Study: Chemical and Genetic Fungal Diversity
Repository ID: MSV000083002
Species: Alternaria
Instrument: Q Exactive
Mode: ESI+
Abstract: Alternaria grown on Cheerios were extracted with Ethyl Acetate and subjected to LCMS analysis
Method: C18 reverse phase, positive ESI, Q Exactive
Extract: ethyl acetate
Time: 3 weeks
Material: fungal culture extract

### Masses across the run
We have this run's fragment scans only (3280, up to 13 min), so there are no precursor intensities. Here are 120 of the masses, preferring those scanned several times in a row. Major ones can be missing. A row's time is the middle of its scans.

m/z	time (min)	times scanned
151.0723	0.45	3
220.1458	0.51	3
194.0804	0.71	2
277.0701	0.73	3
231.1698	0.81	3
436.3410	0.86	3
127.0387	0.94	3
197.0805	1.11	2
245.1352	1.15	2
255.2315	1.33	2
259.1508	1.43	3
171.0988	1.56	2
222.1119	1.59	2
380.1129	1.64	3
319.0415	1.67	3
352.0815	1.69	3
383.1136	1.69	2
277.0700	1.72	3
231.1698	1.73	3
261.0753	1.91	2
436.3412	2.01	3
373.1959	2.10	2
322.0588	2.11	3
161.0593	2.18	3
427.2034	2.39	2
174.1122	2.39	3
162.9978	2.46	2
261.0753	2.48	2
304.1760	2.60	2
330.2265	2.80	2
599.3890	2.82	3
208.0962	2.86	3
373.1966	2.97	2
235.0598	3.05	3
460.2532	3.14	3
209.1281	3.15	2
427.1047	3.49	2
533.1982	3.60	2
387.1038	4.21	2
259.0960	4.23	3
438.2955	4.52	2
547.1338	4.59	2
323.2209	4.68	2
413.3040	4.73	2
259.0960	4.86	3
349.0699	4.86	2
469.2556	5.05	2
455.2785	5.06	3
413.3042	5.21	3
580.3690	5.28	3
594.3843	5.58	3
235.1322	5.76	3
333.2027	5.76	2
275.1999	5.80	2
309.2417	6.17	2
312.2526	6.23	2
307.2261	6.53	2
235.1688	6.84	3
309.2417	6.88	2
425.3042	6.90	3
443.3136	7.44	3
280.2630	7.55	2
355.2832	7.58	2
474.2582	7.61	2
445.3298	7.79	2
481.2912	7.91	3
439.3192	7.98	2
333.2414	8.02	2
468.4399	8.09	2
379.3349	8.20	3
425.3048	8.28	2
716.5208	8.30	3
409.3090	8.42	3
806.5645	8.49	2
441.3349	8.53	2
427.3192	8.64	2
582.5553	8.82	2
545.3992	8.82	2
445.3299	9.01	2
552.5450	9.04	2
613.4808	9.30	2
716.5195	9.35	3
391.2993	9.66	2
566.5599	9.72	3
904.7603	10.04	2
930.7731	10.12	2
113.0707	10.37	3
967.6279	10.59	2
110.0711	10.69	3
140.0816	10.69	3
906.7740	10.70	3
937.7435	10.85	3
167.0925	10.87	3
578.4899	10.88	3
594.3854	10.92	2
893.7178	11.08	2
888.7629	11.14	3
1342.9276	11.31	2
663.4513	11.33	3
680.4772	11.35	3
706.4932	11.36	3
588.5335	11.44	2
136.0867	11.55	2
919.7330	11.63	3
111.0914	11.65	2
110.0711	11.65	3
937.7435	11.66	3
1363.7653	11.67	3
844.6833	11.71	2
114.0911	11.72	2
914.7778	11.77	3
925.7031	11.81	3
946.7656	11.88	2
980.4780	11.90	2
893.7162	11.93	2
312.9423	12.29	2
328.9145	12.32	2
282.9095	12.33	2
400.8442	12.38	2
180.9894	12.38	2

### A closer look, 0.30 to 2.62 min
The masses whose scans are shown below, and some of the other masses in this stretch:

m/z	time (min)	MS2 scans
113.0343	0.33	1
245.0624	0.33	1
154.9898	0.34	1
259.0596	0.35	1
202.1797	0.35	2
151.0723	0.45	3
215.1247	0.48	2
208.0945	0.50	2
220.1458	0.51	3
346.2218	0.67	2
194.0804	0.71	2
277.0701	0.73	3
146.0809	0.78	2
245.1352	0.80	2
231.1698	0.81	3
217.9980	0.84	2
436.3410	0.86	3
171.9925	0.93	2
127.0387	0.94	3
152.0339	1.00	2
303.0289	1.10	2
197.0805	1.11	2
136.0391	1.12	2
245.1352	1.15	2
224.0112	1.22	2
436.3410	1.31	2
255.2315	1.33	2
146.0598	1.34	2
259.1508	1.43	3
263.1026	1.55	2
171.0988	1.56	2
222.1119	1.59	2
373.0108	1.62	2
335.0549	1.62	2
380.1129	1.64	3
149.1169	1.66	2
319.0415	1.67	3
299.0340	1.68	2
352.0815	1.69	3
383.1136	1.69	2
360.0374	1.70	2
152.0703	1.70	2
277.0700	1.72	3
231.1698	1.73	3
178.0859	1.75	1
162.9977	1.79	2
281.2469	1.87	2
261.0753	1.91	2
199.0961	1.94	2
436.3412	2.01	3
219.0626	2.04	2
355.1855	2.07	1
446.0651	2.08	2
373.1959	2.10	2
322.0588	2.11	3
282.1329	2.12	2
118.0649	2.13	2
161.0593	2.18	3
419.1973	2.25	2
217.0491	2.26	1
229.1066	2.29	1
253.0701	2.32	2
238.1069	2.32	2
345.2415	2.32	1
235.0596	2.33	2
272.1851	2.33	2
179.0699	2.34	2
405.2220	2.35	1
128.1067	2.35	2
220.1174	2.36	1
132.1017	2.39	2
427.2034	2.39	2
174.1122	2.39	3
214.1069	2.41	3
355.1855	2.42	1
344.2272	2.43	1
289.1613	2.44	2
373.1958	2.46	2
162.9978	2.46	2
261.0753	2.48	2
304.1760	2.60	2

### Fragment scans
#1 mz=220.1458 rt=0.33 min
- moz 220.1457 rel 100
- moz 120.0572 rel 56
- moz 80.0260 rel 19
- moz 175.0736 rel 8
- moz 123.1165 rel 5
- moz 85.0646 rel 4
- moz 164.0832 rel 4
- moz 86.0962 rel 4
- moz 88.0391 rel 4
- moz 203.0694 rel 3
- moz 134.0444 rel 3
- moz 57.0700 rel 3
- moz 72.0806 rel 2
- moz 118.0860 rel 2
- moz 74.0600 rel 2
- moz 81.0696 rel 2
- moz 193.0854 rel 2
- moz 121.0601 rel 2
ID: C11H23ClNO+; most likely C11H22ClNO as [M+H]+. No structure assigned. Confidence 0.75.
Peak formulas, by exact mass:
- 57.0700 C4H9+ loss of C7H14ClNO
- 72.0806 C4H10N+ loss of C7H13ClO
- 80.0260 C2H7ClN+ loss of C9H16O
- 85.0646 C5H9O+ loss of C6H14ClN
- 86.0962 C5H12N+ loss of C6H11ClO
- 120.0572 C5H11ClN+ loss of C6H12O
- 123.1165 C9H15+
- 164.0832 C7H15ClNO+ loss of C4H8
- 220.1457 precursor
Ranked candidates for C11H22ClNO [M+H]+:
- CC1(C)CC(O)CC(C)(C)N1CCCl (in silico) (0.18)
- something else (0.82)

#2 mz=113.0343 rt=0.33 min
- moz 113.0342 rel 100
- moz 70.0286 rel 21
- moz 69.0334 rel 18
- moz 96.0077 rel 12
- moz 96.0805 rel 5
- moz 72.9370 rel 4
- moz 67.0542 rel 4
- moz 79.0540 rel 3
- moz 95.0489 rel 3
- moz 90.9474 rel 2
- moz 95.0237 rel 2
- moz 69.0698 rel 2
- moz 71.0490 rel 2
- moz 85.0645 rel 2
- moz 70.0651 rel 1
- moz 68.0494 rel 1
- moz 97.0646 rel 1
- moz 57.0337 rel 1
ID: [M+H]+ of C4H4N2O2, probably Uracil, O=c1cc[nH]c(=O)[nH]1.

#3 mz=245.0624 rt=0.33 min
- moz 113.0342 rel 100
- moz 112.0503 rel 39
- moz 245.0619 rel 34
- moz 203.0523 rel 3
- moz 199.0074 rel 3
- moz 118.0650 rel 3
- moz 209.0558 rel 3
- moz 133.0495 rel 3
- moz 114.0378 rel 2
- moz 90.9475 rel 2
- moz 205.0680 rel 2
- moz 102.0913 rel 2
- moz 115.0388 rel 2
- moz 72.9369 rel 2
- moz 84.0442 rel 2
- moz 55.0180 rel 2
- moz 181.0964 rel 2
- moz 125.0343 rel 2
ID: Ion formula probably C8H14NaO7+. Another ion of the same compound would help confirm this. Some main peaks are unassigned, so the spectrum may be mixed.

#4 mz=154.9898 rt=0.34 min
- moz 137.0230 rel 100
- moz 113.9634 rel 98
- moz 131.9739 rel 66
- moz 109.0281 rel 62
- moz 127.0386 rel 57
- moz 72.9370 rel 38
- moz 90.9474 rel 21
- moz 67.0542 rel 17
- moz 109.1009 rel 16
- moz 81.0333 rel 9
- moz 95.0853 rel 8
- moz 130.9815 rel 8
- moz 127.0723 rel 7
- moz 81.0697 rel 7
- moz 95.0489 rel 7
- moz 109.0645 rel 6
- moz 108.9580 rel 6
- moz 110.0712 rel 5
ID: Likely iron adduct ion: FeC4H7N2O+. Confidence 0.93.

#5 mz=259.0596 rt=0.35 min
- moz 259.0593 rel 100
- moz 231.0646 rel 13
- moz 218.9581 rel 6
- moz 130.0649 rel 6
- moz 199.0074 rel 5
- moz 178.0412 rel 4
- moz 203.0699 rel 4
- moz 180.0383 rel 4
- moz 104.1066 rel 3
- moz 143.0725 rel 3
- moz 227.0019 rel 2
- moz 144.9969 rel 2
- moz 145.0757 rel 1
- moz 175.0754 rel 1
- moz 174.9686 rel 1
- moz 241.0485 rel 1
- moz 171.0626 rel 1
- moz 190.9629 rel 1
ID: Composition C14H11O5+; not identified further. This scan alone may not settle the call.

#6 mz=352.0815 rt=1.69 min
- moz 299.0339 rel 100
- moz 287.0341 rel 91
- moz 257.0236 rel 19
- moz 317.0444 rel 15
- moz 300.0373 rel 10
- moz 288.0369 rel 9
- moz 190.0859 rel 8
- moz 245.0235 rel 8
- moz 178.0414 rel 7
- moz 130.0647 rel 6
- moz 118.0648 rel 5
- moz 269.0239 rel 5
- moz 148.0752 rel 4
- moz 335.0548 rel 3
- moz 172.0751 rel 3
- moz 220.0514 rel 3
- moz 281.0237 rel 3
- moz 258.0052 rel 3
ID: Tentatively CC(=O)Nc1ccc(C(O)C(CO)NC(=O)C(Cl)Cl)cc1 (C13H16Cl2N2O4, [M+NH4]+). Confidence 0.67. Class: Benzene and substituted derivatives.
Peak formulas, by exact mass:
- 118.0648 C8H8N+
- 130.0647 C9H8N+
- 178.0414 C10H9ClN+
- 190.0859 C11H12NO2+
- 245.0235 C10H11Cl2N2O+ loss of C3H9NO3
- 257.0236 C11H11Cl2N2O+
- 269.0239 C12H11Cl2N2O+
- 287.0341 C12H13Cl2N2O2+
- 299.0339 C13H13Cl2N2O2+ loss of 2 H2O + NH3
- 317.0444 C13H15Cl2N2O3+ loss of H2O + NH3
Ranked candidates for C13H16Cl2N2O4 [M+NH4]+:
- CC(=O)Nc1ccc(C(O)C(CO)NC(=O)C(Cl)Cl)cc1 (0.67)
- CC(=O)Nc1cccc(C(O)C(CO)NC(=O)C(Cl)Cl)c1 (in silico) (0.03)
- something else (0.30)

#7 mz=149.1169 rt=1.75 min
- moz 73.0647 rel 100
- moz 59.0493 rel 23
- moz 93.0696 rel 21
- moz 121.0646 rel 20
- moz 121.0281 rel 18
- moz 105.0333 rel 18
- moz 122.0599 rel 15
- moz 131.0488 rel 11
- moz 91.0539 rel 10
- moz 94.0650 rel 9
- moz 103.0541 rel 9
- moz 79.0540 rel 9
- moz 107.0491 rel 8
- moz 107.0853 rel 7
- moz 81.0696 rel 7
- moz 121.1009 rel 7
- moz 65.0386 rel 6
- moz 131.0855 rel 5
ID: C7H17O3+; most likely C7H16O3 as [M+H]+. No structure assigned. Confidence 0.93. Class: Organooxygen compounds.
Peak formulas, by exact mass:
- 59.0493 C3H7O+ loss of C4H10O2
- 65.0386 C5H5+
- 73.0647 C4H9O+ loss of C3H8O2
- 79.0540 C6H7+
- 81.0696 C6H9+

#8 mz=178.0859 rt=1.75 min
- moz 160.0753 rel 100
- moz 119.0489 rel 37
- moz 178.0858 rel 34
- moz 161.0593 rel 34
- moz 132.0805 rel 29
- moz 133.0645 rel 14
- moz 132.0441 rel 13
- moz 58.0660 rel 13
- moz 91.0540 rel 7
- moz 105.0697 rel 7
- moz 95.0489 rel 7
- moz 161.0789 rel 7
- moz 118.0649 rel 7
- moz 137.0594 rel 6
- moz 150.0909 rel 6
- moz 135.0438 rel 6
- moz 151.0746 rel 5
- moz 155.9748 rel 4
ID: Composition C10H12NO2+; not identified further. Confidence 1.00.
Peak formulas, by exact mass:
- 91.0540 C7H7+ loss of C3H5NO2
- 95.0489 C6H7O+ loss of C4H5NO
- 105.0697 C8H9+ loss of C2H3NO2
- 118.0649 C8H8N+ loss of C2H4O2
- 119.0489 C8H7O+ loss of C2H5NO
- 132.0441 C8H6NO+ loss of C2H6O
- 132.0805 C9H10N+ loss of CH2O2
- 133.0645 C9H9O+ loss of CH3NO
- 135.0438 C8H7O2+ loss of C2H5N
- 137.0594 C8H9O2+ loss of C2H3N
- 150.0909 C9H12NO+ loss of CO
- 151.0746 C9H11O2+ loss of HCN
- 160.0753 C10H10NO+ loss of H2O
- 161.0593 C10H9O2+ loss of NH3
- 178.0858 precursor
Ranked candidates for C10H11NO2 [M+H]+:
- 5-Hydroxytryptophol, OCCc1c[nH]c2ccc(O)cc12 (0.11)
- 2-(1H-indol-3-yl)ethane-1,1-diol, OC(O)Cc1c[nH]c2ccccc12 (0.04)
- something else (0.85)

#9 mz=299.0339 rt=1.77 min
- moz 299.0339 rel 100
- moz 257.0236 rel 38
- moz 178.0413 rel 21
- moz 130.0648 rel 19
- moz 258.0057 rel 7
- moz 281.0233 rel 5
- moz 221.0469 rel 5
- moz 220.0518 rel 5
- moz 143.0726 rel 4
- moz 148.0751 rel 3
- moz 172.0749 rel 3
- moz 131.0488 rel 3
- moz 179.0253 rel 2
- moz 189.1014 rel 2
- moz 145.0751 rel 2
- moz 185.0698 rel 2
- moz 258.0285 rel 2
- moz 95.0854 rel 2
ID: Comes out with scan 6, and the two masses fit one molecule, C13H16Cl2N2O4, as [M+NH4]+ there and [M+H-2H2O]+ here. That would make the ion C13H13Cl2N2O2+.
Peak formulas, by exact mass:
- 95.0854 C7H11+
- 130.0648 C9H8N+ loss of C4H5Cl2NO2
- 131.0488 C9H7O+ loss of C4H6Cl2N2O
- 145.0751 C9H9N2+ loss of C4H4Cl2O2
- 148.0751 C9H10NO+ loss of C4H3Cl2NO
- 172.0749 C11H10NO+ loss of C2H3Cl2NO
- 178.0413 C10H9ClN+ loss of C3H4ClNO2
- 179.0253 C10H8ClO+ loss of C3H5ClN2O
- 185.0698 C11H9N2O+ loss of C2H4Cl2O
- 189.1014 C11H13N2O+ loss of C2Cl2O
- 220.0518 C12H11ClNO+ loss of CH2ClNO
- 221.0469 C11H10ClN2O+ loss of C2H3ClO
- 257.0236 C11H11Cl2N2O+ loss of C2H2O
- 281.0233 C13H11Cl2N2O+ loss of H2O
- 299.0339 precursor

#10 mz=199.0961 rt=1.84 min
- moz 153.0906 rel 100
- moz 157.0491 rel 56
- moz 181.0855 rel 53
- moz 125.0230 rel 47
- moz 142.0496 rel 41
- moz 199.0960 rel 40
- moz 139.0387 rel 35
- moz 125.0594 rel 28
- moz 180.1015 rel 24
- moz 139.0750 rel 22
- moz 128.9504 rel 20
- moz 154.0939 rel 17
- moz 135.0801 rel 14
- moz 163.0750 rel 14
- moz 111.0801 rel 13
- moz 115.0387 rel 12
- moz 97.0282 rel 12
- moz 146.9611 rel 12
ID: C10H15O4+; most likely C10H14O4 as [M+H]+. No structure assigned. Confidence 0.99.
Peak formulas, by exact mass:
- 97.0282 C5H5O2+ loss of C5H10O2
- 111.0801 C7H11O+ loss of C3H4O3
- 115.0387 C5H7O3+ loss of C5H8O
- 125.0230 C6H5O3+ loss of C4H10O
- 125.0594 C7H9O2+ loss of C3H6O2
- 135.0801 C9H11O+ loss of CH2O2 + H2O
- 139.0387 C7H7O3+ loss of C3H8O
- 139.0750 C8H11O2+ loss of C2H4O2
- 153.0906 C9H13O2+ loss of CH2O2
- 157.0491 C7H9O4+ loss of C3H6
- 163.0750 C10H11O2+ loss of 2 H2O
- 181.0855 C10H13O3+ loss of H2O
- 199.0960 precursor

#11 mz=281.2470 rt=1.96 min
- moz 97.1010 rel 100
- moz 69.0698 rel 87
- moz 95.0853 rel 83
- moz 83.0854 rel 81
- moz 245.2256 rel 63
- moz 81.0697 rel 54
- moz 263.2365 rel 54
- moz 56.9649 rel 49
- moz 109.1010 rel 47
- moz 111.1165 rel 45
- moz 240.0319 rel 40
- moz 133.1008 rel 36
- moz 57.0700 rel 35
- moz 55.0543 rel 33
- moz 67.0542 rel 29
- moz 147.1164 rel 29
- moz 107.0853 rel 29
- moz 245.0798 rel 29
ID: Composition C18H33O2+; not identified further. Confidence 1.00. Class: Fatty Acyls.
Peak formulas, by exact mass:
- 55.0543 C4H7+
- 57.0700 C4H9+
- 67.0542 C5H7+
- 69.0698 C5H9+
- 81.0697 C6H9+
- 83.0854 C6H11+ loss of C12H22O2
- 95.0853 C7H11+ loss of C11H22O2
- 97.1010 C7H13+ loss of C11H20O2
- 107.0853 C8H11+ loss of C10H22O2
- 109.1010 C8H13+ loss of C10H20O2
- 111.1165 C8H15+ loss of C10H18O2
- 133.1008 C10H13+
- 147.1164 C11H15+
- 245.2256 C18H29+ loss of 2 H2O
- 263.2365 C18H31O+ loss of H2O

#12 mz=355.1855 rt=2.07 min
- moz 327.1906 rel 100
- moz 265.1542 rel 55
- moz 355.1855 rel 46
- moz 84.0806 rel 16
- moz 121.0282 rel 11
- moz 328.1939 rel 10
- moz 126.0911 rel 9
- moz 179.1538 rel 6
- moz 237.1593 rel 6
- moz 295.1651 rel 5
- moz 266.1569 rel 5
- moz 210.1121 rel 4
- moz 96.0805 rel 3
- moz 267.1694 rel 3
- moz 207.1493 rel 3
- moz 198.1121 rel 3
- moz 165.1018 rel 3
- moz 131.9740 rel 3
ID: Composition C17H27N2O6+; not identified further. Confidence 0.99.
Peak formulas, by exact mass:
- 84.0806 C5H10N+
- 121.0282 C7H5O2+
- 126.0911 C7H12NO+
- 179.1538 C11H19N2+ loss of C6H8O6
- 210.1121 C11H16NO3+ loss of C6H11NO3
- 237.1593 C13H21N2O2+ loss of C4H6O4
- 265.1542 C14H21N2O3+ loss of C3H6O3
- 295.1651 C15H23N2O4+ loss of C2H4O2
- 327.1906 C16H27N2O5+ loss of CO
- 355.1855 precursor

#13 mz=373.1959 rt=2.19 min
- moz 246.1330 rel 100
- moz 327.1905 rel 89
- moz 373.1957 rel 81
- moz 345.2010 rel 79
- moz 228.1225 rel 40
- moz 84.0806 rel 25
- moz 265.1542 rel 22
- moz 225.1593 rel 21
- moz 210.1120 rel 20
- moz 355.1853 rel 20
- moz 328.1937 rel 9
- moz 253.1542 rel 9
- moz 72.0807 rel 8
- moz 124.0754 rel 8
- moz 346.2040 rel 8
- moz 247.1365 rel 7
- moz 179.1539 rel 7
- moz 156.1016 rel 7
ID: Composition C17H29N2O7+; not identified further. Confidence 0.99.
Peak formulas, by exact mass:
- 72.0807 C4H10N+
- 84.0806 C5H10N+
- 124.0754 C7H10NO+
- 156.1016 C8H14NO2+
- 179.1539 C11H19N2+ loss of C6H10O7
- 210.1120 C11H16NO3+ loss of C6H13NO4
- 225.1593 C12H21N2O2+ loss of C5H8O5
- 228.1225 C11H18NO4+ loss of C6H11NO3
- 246.1330 C11H20NO5+ loss of C6H9NO2
- 253.1542 C13H21N2O3+ loss of C4H8O4
- 265.1542 C14H21N2O3+ loss of C3H8O4
- 327.1905 C16H27N2O5+ loss of CH2O2
- 345.2010 C16H29N2O6+ loss of CO
- 355.1853 C17H27N2O6+ loss of H2O
- 373.1957 precursor

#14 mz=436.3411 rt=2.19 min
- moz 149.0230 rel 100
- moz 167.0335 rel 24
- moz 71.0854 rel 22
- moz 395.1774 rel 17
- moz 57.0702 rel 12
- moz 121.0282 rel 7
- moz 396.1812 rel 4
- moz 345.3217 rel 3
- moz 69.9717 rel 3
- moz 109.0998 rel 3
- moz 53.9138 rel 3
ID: C26H46NO4+; most likely C26H42O4 as [M+NH4]+. No structure assigned. Confidence 0.91. Class: Benzene and substituted derivatives.
Peak formulas, by exact mass:
- 57.0702 C4H9+
- 71.0854 C5H11+
- 121.0282 C7H5O2+
- 149.0230 C8H5O3+
- 167.0335 C8H7O4+
Ranked candidates for C26H42O4 [M+NH4]+:
- Dinonyl phthalate, CCCCCCCCCOC(=O)c1ccccc1C(=O)OCCCCCCCCC (0.11)
- Octyl decyl phthalate, CCCCCCCCCCOC(=O)c1ccccc1C(=O)OCCCCCCCC (0.05)
- 1-O-heptyl 2-O-undecyl benzene-1,2-dicarboxylate, CCCCCCCCCCCOC(=O)c1ccccc1C(=O)OCCCCCCC (0.04)
- bis(2-ethylheptyl) benzene-1,2-dicarboxylate, CCCCCC(CC)COC(=O)c1ccccc1C(=O)OCC(CC)CCCCC (0.03)
- something else (0.77)

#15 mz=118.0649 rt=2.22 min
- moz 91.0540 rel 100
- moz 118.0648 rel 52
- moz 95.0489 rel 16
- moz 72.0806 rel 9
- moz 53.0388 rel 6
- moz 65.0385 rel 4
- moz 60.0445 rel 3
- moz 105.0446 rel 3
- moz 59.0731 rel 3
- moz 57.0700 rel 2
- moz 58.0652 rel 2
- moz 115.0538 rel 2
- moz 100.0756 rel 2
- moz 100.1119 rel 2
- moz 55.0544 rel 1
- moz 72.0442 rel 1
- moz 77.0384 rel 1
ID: Composition C8H8N+; not identified further. Confidence 0.90.
Peak formulas, by exact mass:
- 53.0388 C4H5+ loss of C4H3N
- 91.0540 C7H7+ loss of HCN
- 118.0648 precursor

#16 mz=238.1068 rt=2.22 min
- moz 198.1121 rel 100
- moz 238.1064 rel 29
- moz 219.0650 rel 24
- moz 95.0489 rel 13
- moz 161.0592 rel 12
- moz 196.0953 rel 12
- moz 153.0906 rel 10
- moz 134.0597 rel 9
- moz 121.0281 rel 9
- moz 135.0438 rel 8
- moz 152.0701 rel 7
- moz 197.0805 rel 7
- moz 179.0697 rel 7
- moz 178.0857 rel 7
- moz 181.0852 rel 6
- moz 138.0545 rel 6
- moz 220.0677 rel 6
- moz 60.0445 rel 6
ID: Composition C12H16NO4+; not identified further. Confidence 0.98.
Peak formulas, by exact mass:
- 60.0445 C2H6NO+ loss of C10H10O3
- 95.0489 C6H7O+ loss of C6H9NO3
- 121.0281 C7H5O2+ loss of C5H11NO2
- 134.0597 C8H8NO+ loss of C4H8O3
- 135.0438 C8H7O2+ loss of C4H9NO2
- 138.0545 C7H8NO2+ loss of C5H8O2
- 152.0701 C8H10NO2+ loss of C4H6O2
- 153.0906 C9H13O2+ loss of C3H3NO2
- 161.0592 C10H9O2+ loss of C2H7NO2
- 178.0857 C10H12NO2+ loss of C2H4O2
- 179.0697 C10H11O3+ loss of C2H5NO
- 181.0852 C10H13O3+ loss of C2H3NO
- 197.0805 C10H13O4+ loss of C2H3N
- 238.1064 precursor

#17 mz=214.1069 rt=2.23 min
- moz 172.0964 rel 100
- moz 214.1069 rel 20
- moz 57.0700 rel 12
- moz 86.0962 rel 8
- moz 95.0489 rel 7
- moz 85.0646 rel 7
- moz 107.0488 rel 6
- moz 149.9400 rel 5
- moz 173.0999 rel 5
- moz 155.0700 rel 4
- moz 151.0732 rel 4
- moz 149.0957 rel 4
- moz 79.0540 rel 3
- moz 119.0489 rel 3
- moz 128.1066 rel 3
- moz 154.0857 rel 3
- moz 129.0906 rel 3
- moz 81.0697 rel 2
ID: Composition C10H16NO4+; not identified further. Confidence 1.00.
Peak formulas, by exact mass:
- 57.0700 C4H9+ loss of C6H7NO4
- 85.0646 C5H9O+ loss of C5H7NO3
- 86.0962 C5H12N+ loss of C5H4O4
- 95.0489 C6H7O+ loss of C4H9NO3
- 107.0488 C7H7O+ loss of C3H9NO3
- 155.0700 C8H11O3+ loss of C2H5NO
- 172.0964 C8H14NO3+ loss of C2H2O
- 214.1069 precursor

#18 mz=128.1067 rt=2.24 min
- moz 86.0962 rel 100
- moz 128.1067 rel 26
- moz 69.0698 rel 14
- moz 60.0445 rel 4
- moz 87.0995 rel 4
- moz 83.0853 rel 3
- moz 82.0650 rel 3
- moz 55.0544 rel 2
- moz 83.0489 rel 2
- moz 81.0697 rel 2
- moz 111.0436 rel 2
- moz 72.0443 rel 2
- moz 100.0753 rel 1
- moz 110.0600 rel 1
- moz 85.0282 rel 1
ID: Composition C7H14NO+; not identified further. Confidence 1.00.
Peak formulas, by exact mass:
- 60.0445 C2H6NO+ loss of C5H8
- 69.0698 C5H9+ loss of C2H5NO
- 86.0962 C5H12N+ loss of C2H2O
- 128.1067 precursor
Ranked candidates:
- 3-Amino-5-methylhexanoic acid, CC(C)CC(N)CC(=O)O as [M+H-H2O]+ (0.24)
- 4-butylazetidin-2-one, CCCCC1CC(=O)N1 as [M+H]+ (0.05)
- 3-Amino-4-methylhexanoic acid, CCC(C)C(N)CC(=O)O as [M+H-H2O]+ (0.04)
- 4-(2-methylpropyl)azetidin-2-one, CC(C)CC1CC(=O)N1 as [M+H]+ (0.03)
- something else (0.64)

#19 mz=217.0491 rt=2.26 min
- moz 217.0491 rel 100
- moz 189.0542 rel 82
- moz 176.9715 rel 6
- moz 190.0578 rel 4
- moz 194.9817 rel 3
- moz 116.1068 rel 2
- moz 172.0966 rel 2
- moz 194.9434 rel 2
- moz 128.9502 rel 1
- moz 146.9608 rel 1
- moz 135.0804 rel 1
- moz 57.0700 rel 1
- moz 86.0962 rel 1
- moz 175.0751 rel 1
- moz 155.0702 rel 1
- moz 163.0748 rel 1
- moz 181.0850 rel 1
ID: Composition C12H9O4+; not identified further. Another ion of the same compound would help confirm this. Confidence 0.98.
Peak formulas, by exact mass:
- 189.0542 C11H9O3+ loss of CO
- 217.0491 precursor

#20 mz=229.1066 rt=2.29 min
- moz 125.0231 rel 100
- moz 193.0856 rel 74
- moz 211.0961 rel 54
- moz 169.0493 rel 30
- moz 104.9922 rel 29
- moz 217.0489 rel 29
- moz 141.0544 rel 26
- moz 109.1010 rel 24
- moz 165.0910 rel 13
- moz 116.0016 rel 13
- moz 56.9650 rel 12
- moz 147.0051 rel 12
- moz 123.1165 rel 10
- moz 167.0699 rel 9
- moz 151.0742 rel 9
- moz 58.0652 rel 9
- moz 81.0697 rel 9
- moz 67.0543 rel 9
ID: C11H17O5+; most likely C11H16O5 as [M+H]+. No structure assigned. Confidence 0.81.
Peak formulas, by exact mass:
- 67.0543 C5H7+ loss of C6H10O5
- 81.0697 C6H9+ loss of C5H8O5
- 109.1010 C8H13+ loss of C3H4O5
- 123.1165 C9H15+ loss of C2H2O5
- 125.0231 C6H5O3+ loss of C5H12O2
- 141.0544 C7H9O3+ loss of C4H8O2
- 151.0742 C9H11O2+ loss of C2H6O3
- 165.0910 C10H13O2+ loss of CH2O2 + H2O
- 167.0699 C9H11O3+ loss of C2H6O2
- 169.0493 C8H9O4+ loss of C3H8O
- 193.0856 C11H13O3+ loss of 2 H2O
- 211.0961 C11H15O4+ loss of H2O

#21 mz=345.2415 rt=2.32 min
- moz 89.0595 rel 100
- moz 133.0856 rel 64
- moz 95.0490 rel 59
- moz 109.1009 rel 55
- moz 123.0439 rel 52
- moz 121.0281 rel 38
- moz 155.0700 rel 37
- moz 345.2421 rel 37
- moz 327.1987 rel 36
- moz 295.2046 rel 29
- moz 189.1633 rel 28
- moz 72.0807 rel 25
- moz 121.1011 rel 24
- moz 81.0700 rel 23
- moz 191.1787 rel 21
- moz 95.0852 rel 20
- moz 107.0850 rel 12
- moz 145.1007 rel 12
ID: Composition C22H33O3+; not identified further. Confidence 1.00. Class: Prenol lipids.
Peak formulas, by exact mass:
- 81.0700 C6H9+
- 95.0490 C6H7O+
- 95.0852 C7H11+
- 107.0850 C8H11+
- 109.1009 C8H13+
- 121.0281 C7H5O2+
- 123.0439 C7H7O2+
- 145.1007 C11H13+
- 155.0700 C8H11O3+ loss of C14H22
- 189.1633 C14H21+ loss of C8H12O3
- 191.1787 C14H23+ loss of C8H10O3
- 295.2046 C21H27O+
- 345.2421 precursor

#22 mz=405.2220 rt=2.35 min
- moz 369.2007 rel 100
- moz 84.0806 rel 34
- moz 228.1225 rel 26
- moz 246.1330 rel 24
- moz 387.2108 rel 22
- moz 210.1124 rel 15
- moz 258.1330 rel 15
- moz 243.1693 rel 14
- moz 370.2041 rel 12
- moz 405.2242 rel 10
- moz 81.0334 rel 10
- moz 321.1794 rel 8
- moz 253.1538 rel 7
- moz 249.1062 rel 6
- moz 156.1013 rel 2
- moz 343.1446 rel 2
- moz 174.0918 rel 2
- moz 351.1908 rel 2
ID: C18H33N2O8+; most likely C18H32N2O8 as [M+H]+. No structure assigned. Confidence 0.86. Class: Carboxylic acids and derivatives.
Peak formulas, by exact mass:
- 81.0334 C5H5O+
- 84.0806 C5H10N+
- 210.1124 C11H16NO3+ loss of C7H17NO5
- 228.1225 C11H18NO4+ loss of C7H15NO4
- 243.1693 C12H23N2O3+ loss of C6H10O5
- 246.1330 C11H20NO5+ loss of C7H13NO3
- 253.1538 C13H21N2O3+ loss of C5H12O5
- 258.1330 C12H20NO5+ loss of C6H13NO3
- 321.1794 C17H25N2O4+
- 369.2007 C18H29N2O6+ loss of 2 H2O
- 387.2108 C18H31N2O7+ loss of H2O
- 405.2242 precursor

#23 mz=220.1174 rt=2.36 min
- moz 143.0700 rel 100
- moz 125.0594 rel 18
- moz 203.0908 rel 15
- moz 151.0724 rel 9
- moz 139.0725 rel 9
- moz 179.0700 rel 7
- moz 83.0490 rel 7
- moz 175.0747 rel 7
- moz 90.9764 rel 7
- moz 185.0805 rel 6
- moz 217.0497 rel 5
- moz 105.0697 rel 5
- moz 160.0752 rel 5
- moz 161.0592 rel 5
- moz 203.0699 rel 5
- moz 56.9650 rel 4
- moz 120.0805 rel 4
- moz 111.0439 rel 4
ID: C9H18NO5+; most likely C9H14O5 as [M+NH4]+. No structure assigned. Confidence 0.97.
Peak formulas, by exact mass:
- 83.0490 C5H7O+ loss of C4H11NO4
- 105.0697 C8H9+
- 125.0594 C7H9O2+
- 143.0700 C7H11O3+ loss of C2H7NO2
- 185.0805 C9H13O4+ loss of H2O + NH3
- 203.0908 C9H15O5+ loss of NH3

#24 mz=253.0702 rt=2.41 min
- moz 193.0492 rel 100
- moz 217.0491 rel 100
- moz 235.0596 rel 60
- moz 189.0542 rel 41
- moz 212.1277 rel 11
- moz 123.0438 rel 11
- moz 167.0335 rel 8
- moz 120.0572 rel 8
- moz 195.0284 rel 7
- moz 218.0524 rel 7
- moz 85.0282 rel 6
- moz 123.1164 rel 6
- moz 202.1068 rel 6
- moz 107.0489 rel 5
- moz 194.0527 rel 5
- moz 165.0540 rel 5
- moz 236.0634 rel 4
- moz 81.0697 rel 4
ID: C12H13O6+; most likely C12H12O6 as [M+H]+. No structure assigned. Confidence 0.99.
Peak formulas, by exact mass:
- 85.0282 C4H5O2+ loss of C8H8O4
- 107.0489 C7H7O+ loss of C5H6O5
- 123.0438 C7H7O2+ loss of C5H6O4
- 165.0540 C9H9O3+ loss of C3H4O3
- 167.0335 C8H7O4+ loss of C4H6O2
- 189.0542 C11H9O3+ loss of CH2O2 + H2O
- 193.0492 C10H9O4+ loss of C2H4O2
- 195.0284 C9H7O5+ loss of C3H6O
- 217.0491 C12H9O4+ loss of 2 H2O
- 235.0596 C12H11O5+ loss of H2O
Ranked candidates for C12H12O6 [M+H]+:
- CC1(O)CC(=O)c2c(CC(=O)O)cc(O)cc2O1 (in silico) (0.12)
- something else (0.88)

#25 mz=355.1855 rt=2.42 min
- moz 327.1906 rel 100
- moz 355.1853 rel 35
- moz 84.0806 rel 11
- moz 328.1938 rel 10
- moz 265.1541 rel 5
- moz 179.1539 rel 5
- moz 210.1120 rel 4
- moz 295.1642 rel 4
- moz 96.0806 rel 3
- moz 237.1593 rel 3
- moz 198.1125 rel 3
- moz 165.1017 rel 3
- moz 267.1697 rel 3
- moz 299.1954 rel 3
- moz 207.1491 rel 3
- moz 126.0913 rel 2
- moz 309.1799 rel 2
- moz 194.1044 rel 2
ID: Composition C17H27N2O6+; not identified further. Confidence 0.99.
Peak formulas, by exact mass:
- 84.0806 C5H10N+
- 179.1539 C11H19N2+ loss of C6H8O6
- 210.1120 C11H16NO3+ loss of C6H11NO3
- 265.1541 C14H21N2O3+ loss of C3H6O3
- 295.1642 C15H23N2O4+ loss of C2H4O2
- 327.1906 C16H27N2O5+ loss of CO
- 355.1853 precursor

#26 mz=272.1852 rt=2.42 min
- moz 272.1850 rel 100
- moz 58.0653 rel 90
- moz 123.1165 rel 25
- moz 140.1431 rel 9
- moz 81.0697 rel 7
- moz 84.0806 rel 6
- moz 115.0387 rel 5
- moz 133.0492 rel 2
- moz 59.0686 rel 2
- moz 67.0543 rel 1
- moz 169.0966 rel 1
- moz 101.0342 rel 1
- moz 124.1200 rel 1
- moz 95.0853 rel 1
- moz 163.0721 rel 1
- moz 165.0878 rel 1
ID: C14H26NO4+; most likely C14H25NO4 as [M+H]+. No structure assigned. Confidence 0.98. Class: Fatty Acyls.
Peak formulas, by exact mass:
- 58.0653 C3H8N+
- 81.0697 C6H9+ loss of C8H17NO4
- 84.0806 C5H10N+ loss of C9H16O4
- 115.0387 C5H7O3+ loss of C9H19NO
- 123.1165 C9H15+ loss of C5H11NO4
- 140.1431 C9H18N+ loss of C5H8O4
- 272.1850 precursor
Ranked candidates for C14H25NO4 [M+H]+:
- COC(=O)CCC(=O)OC1CC(C)(C)NC(C)(C)C1 (0.25)
- CC1(C)CC(OC(=O)CCCC(=O)O)CC(C)(C)N1 (0.23)
- CC(CC(=O)OC1CC(C)(C)NC(C)(C)C1)C(=O)O (0.04)
- something else (0.48)

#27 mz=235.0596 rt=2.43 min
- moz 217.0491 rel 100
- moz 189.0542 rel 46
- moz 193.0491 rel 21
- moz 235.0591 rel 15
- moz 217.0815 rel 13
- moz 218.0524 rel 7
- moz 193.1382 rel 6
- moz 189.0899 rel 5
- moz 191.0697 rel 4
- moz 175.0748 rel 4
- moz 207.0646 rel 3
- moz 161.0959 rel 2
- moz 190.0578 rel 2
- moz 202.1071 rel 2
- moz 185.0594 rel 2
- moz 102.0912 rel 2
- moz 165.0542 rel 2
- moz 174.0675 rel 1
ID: Elutes with scan 24, and the two masses fit one molecule, C12H12O6, as [M+H]+ there and [M+H-H2O]+ here. That would make the ion C12H11O5+.
Peak formulas, by exact mass:
- 189.0542 C11H9O3+ loss of CH2O2
- 191.0697 C11H11O3+ loss of CO2
- 193.0491 C10H9O4+ loss of C2H2O
- 217.0491 C12H9O4+ loss of H2O
- 235.0591 precursor

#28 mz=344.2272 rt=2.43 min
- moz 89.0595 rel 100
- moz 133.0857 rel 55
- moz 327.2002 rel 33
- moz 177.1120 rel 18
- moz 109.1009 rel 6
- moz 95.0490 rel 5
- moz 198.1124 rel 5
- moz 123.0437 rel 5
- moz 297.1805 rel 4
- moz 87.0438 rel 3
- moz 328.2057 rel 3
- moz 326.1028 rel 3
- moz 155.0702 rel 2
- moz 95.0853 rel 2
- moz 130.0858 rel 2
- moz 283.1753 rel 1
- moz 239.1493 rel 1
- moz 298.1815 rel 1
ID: [M+NH4]+ of C14H30O8: heptaethylene glycol, OCCOCCOCCOCCOCCOCCOCCO. Confidence 0.94. Class: Organooxygen compounds.
Peak formulas, by exact mass:
- 89.0595 C4H9O2+ (*CCOCCO)
- 95.0490 C6H7O+
- 109.1009 C8H13+
- 123.0437 C7H7O2+
- 133.0857 C6H13O3+ (*CCOCCOCCO)
- 177.1120 C8H17O4+ (*CCOCCOCCOCCO)
- 327.2002 C14H31O8+ loss of NH3
Ranked candidates for C14H30O8 [M+NH4]+:
- heptaethylene glycol, OCCOCCOCCOCCOCCOCCOCCO (0.94)
- something else (0.06)

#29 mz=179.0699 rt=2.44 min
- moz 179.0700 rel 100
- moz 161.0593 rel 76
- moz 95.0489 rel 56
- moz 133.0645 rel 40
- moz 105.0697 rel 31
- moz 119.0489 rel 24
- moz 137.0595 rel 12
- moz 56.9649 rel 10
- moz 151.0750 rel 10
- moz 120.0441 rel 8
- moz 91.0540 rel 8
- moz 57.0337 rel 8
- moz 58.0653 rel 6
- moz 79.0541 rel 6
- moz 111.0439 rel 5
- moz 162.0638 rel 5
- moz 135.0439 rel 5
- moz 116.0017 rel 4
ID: C10H11O3+; most likely C10H10O3 as [M+H]+. No structure assigned. Confidence 0.86.
Peak formulas, by exact mass:
- 57.0337 C3H5O+ loss of C7H6O2
- 79.0541 C6H7+ loss of C4H4O3
- 91.0540 C7H7+ loss of C3H4O3
- 95.0489 C6H7O+ loss of C4H4O2
- 105.0697 C8H9+ loss of C2H2O3
- 111.0439 C6H7O2+ loss of C4H4O
- 119.0489 C8H7O+ loss of C2H4O2
- 133.0645 C9H9O+ loss of CH2O2
- 135.0439 C8H7O2+ loss of C2H4O
- 137.0595 C8H9O2+ loss of C2H2O
- 151.0750 C9H11O2+ loss of CO
- 161.0593 C10H9O2+ loss of H2O
- 179.0700 precursor

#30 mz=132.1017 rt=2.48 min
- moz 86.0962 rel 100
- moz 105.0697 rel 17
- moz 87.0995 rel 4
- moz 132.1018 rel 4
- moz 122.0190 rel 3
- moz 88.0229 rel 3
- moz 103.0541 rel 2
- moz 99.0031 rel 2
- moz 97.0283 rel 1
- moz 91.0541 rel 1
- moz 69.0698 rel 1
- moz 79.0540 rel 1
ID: C6H14NO2+; most likely C6H13NO2 as [M+H]+. No structure assigned. Confidence 1.00. Class: Carboxylic acids and derivatives.
Peak formulas, by exact mass:
- 86.0962 C5H12N+ loss of CH2O2
- 132.1018 precursor
Ranked candidates for C6H13NO2 [M+H]+:
- Leucine, CC(C)CC(N)C(=O)O (0.15)
- Isoleucine, CCC(C)C(N)C(=O)O (0.04)
- Norleucine, CCCCC(N)C(=O)O (0.04)
- something else (0.77)

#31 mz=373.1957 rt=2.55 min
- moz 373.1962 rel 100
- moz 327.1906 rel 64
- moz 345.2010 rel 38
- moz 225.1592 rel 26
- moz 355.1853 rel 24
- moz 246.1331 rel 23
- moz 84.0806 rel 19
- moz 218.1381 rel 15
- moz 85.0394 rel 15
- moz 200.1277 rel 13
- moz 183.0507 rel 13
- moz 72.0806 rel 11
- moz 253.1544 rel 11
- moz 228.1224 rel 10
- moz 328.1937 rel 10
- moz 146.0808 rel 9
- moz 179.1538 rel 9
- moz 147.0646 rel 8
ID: Composition C17H29N2O7+; not identified further. Confidence 0.99.
Peak formulas, by exact mass:
- 72.0806 C4H10N+
- 84.0806 C5H10N+
- 85.0394 C3H5N2O+
- 146.0808 C6H12NO3+
- 147.0646 C6H11O4+
- 179.1538 C11H19N2+ loss of C6H10O7
- 200.1277 C10H18NO3+ loss of C7H11NO4
- 218.1381 C10H20NO4+ loss of C7H9NO3
- 225.1592 C12H21N2O2+ loss of C5H8O5
- 228.1224 C11H18NO4+ loss of C6H11NO3
- 246.1331 C11H20NO5+ loss of C6H9NO2
- 253.1544 C13H21N2O3+ loss of C4H8O4
- 327.1906 C16H27N2O5+ loss of CH2O2
- 345.2010 C16H29N2O6+ loss of CO
- 355.1853 C17H27N2O6+ loss of H2O
- 373.1962 precursor

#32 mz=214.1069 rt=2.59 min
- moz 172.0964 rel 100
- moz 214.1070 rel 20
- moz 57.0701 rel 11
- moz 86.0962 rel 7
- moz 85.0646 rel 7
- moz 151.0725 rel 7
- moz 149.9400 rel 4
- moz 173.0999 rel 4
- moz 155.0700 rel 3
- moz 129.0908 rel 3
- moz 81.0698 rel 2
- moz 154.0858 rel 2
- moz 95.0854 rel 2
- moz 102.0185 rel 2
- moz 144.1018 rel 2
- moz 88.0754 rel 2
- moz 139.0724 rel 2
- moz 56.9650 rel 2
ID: C10H16NO4+; most likely C10H15NO4 as [M+H]+. No structure assigned. Confidence 0.79.
Peak formulas, by exact mass:
- 57.0701 C4H9+ loss of C6H7NO4
- 85.0646 C5H9O+ loss of C5H7NO3
- 86.0962 C5H12N+ loss of C5H4O4
- 172.0964 C8H14NO3+ loss of C2H2O
- 214.1070 precursor

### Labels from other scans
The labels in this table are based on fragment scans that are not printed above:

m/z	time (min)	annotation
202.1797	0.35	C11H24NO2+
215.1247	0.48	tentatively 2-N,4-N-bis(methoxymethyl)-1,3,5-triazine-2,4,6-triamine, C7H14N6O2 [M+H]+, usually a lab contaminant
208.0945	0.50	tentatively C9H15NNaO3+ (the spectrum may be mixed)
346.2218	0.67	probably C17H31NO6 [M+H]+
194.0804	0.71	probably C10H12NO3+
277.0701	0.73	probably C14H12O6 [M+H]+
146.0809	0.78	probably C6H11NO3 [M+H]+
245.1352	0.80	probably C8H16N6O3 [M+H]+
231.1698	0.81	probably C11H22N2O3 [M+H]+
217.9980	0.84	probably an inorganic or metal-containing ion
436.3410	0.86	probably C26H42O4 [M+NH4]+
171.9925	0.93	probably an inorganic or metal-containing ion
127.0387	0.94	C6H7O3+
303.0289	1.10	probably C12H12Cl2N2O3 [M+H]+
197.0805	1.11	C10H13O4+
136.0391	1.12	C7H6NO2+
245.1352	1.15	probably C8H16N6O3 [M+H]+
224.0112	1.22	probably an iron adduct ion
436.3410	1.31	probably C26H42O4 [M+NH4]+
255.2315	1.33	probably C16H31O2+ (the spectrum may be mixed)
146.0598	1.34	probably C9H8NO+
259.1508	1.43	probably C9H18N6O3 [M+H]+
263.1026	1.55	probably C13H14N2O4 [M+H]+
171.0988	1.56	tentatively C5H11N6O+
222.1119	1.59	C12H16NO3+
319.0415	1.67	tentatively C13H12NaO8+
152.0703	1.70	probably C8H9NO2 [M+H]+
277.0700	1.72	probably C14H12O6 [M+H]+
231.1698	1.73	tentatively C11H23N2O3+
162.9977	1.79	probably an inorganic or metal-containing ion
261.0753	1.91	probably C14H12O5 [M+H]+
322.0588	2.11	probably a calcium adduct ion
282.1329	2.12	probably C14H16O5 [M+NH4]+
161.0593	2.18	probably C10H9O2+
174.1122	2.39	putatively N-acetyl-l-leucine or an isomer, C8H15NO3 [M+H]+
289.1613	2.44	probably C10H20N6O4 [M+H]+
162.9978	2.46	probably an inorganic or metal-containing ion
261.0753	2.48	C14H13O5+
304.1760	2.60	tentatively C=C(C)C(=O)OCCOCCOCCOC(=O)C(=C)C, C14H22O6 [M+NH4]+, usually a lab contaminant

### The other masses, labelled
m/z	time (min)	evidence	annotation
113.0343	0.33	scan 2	likely Uracil, C4H4N2O2 [M+H]+
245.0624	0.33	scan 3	tentatively C8H14NaO7+ (the spectrum may be mixed)
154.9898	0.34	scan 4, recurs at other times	probably an iron adduct ion (perhaps background, or a peak's tail)
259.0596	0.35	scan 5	probably C14H11O5+
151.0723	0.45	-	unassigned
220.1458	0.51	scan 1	probably C11H22ClNO [M+H]+
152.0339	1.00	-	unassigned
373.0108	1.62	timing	probably [M+K]+ of the molecule that gives 352.0815 (tentatively CC(=O)Nc1ccc(C(O)C(CO)NC(=O)C(Cl)Cl)cc1)
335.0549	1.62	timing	probably [M+H]+ of the molecule that gives 352.0815 (tentatively CC(=O)Nc1ccc(C(O)C(CO)NC(=O)C(Cl)Cl)cc1)
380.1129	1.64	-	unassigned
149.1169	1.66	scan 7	probably C7H16O3 [M+H]+
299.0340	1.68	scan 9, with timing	probably [M+H-2H2O]+ of the molecule that gives 352.0815 (tentatively CC(=O)Nc1ccc(C(O)C(CO)NC(=O)C(Cl)Cl)cc1)
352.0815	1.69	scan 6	tentatively CC(=O)Nc1ccc(C(O)C(CO)NC(=O)C(Cl)Cl)cc1, C13H16Cl2N2O4 [M+NH4]+
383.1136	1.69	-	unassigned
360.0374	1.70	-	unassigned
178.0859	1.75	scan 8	C10H12NO2+
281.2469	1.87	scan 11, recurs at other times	C18H33O2+ (perhaps background, or a peak's tail)
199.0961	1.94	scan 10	probably C10H14O4 [M+H]+
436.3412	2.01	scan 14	probably C26H42O4 [M+NH4]+
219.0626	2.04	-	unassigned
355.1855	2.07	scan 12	C17H27N2O6+
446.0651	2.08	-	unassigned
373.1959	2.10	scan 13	C17H29N2O7+
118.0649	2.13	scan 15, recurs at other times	C8H8N+ (perhaps background, or a peak's tail)
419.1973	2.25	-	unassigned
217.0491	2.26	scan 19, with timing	probably [M+H-2H2O]+ of the molecule that gives 253.0701 (C12H12O6)
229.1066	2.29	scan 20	probably C11H16O5 [M+H]+
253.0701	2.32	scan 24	probably C12H12O6 [M+H]+
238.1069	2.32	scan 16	C12H16NO4+
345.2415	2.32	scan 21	C22H33O3+
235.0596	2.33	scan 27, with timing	probably [M+H-H2O]+ of the molecule that gives 253.0701 (C12H12O6)
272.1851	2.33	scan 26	probably C14H25NO4 [M+H]+
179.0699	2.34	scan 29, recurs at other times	probably C10H10O3 [M+H]+ (perhaps background, or a peak's tail)
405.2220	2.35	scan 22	probably C18H32N2O8 [M+H]+
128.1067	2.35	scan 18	C7H14NO+
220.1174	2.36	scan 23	probably C9H14O5 [M+NH4]+
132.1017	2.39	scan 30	probably C6H13NO2 [M+H]+
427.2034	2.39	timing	probably [M+Na]+ of the molecule that gives 405.2220 (C18H32N2O8)
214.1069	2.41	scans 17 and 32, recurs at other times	probably C10H15NO4 [M+H]+ (perhaps background, or a peak's tail)
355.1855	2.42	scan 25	C17H27N2O6+
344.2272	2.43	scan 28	heptaethylene glycol, C14H30O8 [M+NH4]+, usually a lab contaminant
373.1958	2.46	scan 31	C17H29N2O7+

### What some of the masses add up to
- At 1.69 min, 4 masses probably come from one molecule, tentatively CC(=O)Nc1ccc(C(O)C(CO)NC(=O)C(Cl)Cl)cc1 (C13H16Cl2N2O4): 352.0815 [M+NH4]+, 335.0549 [M+H]+, 373.0108 [M+K]+ and 299.0340 [M+H-2H2O]+.
- At 2.32 min, 3 masses probably come from one molecule, C12H12O6: 253.0701 [M+H]+, 235.0596 [M+H-H2O]+ and 217.0491 [M+H-2H2O]+.
- At 2.35 min, 2 masses probably come from one molecule, C18H32N2O8: 405.2220 [M+H]+ and 427.2034 [M+Na]+.